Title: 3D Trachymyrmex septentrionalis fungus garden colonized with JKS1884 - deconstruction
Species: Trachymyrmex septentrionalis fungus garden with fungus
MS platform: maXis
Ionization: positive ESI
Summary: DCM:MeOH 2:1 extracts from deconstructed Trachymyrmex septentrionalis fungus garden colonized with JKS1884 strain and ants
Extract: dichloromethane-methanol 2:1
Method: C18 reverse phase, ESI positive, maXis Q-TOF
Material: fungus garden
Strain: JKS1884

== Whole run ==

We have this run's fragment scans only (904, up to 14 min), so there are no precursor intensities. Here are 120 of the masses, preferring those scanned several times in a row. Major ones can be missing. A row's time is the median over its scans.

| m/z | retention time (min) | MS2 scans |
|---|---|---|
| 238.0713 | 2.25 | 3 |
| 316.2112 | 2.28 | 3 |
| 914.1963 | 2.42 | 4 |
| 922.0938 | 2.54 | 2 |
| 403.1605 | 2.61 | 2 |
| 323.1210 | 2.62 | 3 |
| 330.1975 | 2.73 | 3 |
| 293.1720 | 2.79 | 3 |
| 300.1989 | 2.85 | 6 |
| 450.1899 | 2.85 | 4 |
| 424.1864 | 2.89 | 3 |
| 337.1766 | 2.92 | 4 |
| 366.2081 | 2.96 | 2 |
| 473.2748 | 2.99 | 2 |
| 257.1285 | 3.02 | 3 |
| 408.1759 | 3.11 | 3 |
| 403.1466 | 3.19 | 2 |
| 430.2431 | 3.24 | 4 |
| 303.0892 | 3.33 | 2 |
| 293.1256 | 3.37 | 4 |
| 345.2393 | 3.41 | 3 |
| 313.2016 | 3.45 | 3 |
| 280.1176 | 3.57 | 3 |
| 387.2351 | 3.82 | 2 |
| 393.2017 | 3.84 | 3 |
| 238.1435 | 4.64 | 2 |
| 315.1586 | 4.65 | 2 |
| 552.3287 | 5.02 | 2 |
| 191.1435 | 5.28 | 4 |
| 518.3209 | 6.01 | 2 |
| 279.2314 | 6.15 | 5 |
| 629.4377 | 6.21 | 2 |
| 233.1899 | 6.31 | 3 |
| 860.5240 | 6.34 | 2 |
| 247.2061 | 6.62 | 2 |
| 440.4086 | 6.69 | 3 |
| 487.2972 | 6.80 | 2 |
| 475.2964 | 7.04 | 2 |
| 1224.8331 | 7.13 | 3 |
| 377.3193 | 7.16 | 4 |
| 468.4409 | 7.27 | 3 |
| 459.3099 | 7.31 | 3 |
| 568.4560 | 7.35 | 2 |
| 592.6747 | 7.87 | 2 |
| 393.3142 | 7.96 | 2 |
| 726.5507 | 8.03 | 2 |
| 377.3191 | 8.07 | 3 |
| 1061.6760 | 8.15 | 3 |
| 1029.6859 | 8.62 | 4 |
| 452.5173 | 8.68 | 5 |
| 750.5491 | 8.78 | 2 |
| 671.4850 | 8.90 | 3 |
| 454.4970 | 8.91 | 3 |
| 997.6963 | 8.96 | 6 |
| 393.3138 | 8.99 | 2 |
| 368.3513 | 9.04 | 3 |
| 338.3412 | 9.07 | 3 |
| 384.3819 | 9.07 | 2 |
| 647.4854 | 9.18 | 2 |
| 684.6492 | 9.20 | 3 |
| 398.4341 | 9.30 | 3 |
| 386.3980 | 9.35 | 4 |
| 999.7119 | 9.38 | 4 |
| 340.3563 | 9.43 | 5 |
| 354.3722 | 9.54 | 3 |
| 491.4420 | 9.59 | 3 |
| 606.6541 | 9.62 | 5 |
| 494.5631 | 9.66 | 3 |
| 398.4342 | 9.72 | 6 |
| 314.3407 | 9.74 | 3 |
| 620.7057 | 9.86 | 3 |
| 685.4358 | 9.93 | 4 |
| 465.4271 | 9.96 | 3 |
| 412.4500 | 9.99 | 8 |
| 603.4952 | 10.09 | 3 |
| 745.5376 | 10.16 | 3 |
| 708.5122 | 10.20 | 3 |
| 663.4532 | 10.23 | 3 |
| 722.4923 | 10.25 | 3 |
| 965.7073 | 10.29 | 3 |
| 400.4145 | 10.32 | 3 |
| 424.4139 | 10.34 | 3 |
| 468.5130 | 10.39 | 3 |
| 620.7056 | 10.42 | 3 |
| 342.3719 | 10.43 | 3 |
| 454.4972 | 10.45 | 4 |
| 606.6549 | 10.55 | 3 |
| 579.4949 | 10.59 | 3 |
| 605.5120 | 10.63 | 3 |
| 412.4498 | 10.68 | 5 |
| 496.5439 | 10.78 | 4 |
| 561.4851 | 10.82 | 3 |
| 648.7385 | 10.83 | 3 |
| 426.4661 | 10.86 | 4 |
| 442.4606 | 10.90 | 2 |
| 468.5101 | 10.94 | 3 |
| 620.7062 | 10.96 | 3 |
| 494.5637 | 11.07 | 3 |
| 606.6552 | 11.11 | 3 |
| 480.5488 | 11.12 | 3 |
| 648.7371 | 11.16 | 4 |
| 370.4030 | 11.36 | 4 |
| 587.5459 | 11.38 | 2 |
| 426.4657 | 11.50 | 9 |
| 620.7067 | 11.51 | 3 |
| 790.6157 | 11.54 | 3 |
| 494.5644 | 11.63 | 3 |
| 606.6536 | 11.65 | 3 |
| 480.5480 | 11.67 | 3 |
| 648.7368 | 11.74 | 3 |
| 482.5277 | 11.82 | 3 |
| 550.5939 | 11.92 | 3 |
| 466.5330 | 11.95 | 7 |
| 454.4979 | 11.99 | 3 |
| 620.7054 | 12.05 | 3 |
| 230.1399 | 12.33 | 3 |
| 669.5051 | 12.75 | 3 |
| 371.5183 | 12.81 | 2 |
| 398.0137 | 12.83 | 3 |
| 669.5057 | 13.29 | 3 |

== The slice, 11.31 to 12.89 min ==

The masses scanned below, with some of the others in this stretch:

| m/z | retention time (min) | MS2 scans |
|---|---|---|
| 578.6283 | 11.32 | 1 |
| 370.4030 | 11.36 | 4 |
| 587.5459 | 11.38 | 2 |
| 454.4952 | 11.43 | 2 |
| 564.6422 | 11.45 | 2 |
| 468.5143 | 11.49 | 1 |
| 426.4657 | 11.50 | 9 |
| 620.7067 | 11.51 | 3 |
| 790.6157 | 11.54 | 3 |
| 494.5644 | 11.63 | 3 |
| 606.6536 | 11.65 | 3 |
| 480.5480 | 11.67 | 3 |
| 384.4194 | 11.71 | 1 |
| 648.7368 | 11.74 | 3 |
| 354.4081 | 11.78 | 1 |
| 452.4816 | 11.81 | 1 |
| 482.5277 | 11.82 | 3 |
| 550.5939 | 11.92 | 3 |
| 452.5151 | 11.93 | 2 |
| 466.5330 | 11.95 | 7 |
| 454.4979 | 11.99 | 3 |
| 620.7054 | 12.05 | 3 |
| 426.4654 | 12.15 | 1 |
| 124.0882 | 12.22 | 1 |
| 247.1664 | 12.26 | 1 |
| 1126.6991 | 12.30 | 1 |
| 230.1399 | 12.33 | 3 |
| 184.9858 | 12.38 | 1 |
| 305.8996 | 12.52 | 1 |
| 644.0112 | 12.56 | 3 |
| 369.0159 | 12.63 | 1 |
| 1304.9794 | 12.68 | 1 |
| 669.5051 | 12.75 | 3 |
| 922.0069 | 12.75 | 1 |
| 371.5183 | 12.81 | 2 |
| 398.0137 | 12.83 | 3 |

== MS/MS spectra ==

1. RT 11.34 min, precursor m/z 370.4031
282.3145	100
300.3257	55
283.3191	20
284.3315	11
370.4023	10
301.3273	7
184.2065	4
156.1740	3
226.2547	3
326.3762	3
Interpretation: Composition C24H52NO+; not identified further. Class: Organonitrogen compounds.
Peak formulas, by exact mass:
370.4023 C24H52NO+ precursor
300.3257 C19H42NO+ (loss of C5H10)
284.3315 C19H42N+ (loss of C5H10O)
282.3145 C19H40N+ (loss of C5H12O)

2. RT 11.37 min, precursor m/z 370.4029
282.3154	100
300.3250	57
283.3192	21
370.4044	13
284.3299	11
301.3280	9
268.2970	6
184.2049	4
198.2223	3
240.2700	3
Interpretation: Composition C24H52NO+; not identified further. Class: Organonitrogen compounds.
Peak formulas, by exact mass:
370.4044 C24H52NO+ precursor
300.3250 C19H42NO+ (loss of C5H10)
282.3154 C19H40N+ (loss of C5H12O)

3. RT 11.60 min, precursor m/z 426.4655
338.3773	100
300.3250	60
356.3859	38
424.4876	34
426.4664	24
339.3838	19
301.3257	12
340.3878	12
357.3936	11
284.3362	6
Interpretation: Ion formula probably C28H60NO+. A better scan would help confirm this.
Peak formulas, by exact mass:
426.4664 C28H60NO+ precursor
338.3773 C23H48N+ (loss of C5H12O)
300.3250 C19H42NO+

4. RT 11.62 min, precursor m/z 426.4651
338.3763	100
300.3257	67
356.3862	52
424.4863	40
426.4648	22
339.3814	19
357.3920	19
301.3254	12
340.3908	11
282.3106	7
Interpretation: Ion formula probably C28H60NO+. A better scan would help confirm this.

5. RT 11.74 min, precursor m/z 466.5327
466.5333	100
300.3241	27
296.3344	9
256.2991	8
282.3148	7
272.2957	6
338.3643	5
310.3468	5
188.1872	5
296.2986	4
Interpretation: Ion formula probably C32H68N+. A better scan would help confirm this.

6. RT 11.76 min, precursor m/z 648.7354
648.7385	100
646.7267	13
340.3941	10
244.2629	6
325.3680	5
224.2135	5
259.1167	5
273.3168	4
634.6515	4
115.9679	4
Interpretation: Ion formula probably C45H94N+.

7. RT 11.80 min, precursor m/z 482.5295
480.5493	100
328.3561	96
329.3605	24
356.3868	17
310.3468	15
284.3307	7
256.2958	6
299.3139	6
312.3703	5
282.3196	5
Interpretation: Composition C32H68NO+; not identified further. A better scan would help confirm this.

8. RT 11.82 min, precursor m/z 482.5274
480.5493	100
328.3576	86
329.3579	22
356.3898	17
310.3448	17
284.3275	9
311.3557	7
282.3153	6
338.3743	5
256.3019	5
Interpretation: Ion formula probably C32H68NO+.

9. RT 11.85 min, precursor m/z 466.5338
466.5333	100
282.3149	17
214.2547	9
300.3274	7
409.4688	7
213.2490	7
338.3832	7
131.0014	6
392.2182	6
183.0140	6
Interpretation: Ion formula probably C32H68N+.

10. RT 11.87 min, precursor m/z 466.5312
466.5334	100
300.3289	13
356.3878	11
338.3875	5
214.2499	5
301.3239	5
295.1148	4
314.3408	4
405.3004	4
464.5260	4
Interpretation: Ion formula probably C32H68N+. A better scan would help confirm this.

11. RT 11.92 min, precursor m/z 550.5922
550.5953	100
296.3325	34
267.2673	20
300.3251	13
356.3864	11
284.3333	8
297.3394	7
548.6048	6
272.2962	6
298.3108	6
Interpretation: Candidate ion formulas, none certain: C37H76NO+, score 0.72. Top candidate: [M+H]+ of C37H75NO. Under C37H76NO+: fragment formulas: 300.3251 C19H42NO+, 298.3108 C19H40NO+, 296.3325 C20H42N+, 272.2962 C17H38NO+, 267.2673 C18H35O+.

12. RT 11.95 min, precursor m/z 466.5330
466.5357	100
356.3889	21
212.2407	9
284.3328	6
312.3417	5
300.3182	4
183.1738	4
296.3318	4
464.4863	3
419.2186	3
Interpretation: Ion formula probably C32H68N+.

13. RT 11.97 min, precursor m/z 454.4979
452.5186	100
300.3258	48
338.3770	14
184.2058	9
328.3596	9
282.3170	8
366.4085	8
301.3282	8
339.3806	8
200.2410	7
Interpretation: Ion formula probably C30H64NO+. A better scan would help confirm this.

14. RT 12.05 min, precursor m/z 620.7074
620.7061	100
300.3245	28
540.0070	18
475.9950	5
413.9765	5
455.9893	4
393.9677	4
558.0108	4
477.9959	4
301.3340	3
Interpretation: Reads as inorganic or metal-containing ion. A better scan would help confirm this.

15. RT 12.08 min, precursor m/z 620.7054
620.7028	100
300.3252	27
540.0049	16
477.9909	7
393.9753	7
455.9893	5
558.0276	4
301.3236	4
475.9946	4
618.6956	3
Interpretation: Reads as inorganic or metal-containing ion. A better scan would help confirm this.

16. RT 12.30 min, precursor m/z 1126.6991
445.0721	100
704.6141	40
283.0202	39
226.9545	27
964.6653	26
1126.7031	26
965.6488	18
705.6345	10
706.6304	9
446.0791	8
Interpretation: Ion formula probably C54H106NNaO19P+. Another ion of the same compound would help confirm this.

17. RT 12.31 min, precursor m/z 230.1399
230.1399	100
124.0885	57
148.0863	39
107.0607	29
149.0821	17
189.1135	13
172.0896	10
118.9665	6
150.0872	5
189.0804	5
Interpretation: Ion formula probably C12H16N5+. A better scan would help confirm this.
Peak formulas, by exact mass:
230.1399 C12H16N5+ precursor
189.1135 C10H13N4+ (loss of C2H3N)
149.0821 C7H9N4+ (loss of C5H7N)
148.0863 C8H10N3+ (loss of C4H6N2)
107.0607 C6H7N2+

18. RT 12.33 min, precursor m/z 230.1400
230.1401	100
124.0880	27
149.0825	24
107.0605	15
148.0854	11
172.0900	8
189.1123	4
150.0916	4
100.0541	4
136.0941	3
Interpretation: Ion formula probably C12H16N5+. A better scan would help confirm this.
Peak formulas, by exact mass:
230.1401 C12H16N5+ precursor
149.0825 C7H9N4+ (loss of C5H7N)
124.0880 C6H10N3+
107.0605 C6H7N2+

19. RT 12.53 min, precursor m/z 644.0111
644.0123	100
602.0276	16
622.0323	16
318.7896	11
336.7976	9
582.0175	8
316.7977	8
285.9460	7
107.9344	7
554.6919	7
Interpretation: Reads as inorganic or metal-containing ion.

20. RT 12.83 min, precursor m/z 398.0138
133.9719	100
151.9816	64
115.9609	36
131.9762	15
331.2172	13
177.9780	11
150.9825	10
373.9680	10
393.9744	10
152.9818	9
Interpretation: Reads as inorganic or metal-containing ion.

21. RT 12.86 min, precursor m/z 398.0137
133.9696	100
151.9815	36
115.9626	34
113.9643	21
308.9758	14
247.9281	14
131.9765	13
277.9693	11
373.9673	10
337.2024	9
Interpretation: Reads as inorganic or metal-containing ion.

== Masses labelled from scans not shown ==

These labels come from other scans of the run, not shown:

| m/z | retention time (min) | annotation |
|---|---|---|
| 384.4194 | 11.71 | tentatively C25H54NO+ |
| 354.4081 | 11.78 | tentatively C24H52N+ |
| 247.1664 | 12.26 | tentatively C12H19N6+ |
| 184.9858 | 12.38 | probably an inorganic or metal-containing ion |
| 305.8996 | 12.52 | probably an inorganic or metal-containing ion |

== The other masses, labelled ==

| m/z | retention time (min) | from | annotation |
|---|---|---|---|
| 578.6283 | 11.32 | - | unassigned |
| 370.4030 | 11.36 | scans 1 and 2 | C24H52NO+ |
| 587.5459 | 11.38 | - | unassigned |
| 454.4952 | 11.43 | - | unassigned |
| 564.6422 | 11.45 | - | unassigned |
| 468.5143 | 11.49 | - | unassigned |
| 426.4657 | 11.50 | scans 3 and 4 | tentatively C28H60NO+ |
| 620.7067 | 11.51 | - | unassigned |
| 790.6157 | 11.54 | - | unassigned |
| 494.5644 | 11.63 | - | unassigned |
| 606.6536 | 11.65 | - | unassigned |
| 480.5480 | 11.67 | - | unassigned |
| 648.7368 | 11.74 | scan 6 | tentatively C45H94N+ |
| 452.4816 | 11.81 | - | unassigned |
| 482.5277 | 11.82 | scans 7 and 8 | probably C32H68NO+ |
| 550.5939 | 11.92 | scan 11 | unassigned |
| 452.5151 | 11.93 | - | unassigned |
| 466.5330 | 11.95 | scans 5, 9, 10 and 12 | tentatively C32H68N+ |
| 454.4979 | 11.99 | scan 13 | tentatively C30H64NO+ |
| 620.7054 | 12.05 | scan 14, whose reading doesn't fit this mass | unassigned |
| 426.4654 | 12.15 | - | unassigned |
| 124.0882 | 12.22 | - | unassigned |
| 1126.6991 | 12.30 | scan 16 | tentatively C54H106NNaO19P+ |
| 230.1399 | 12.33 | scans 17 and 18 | tentatively C12H16N5+ |
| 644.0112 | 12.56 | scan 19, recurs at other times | probably an inorganic or metal-containing ion (perhaps background, or a peak's tail) |
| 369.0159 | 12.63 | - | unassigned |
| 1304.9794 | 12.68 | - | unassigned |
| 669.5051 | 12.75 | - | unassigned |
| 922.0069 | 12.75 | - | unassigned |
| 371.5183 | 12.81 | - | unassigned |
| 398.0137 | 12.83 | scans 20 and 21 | probably an inorganic or metal-containing ion |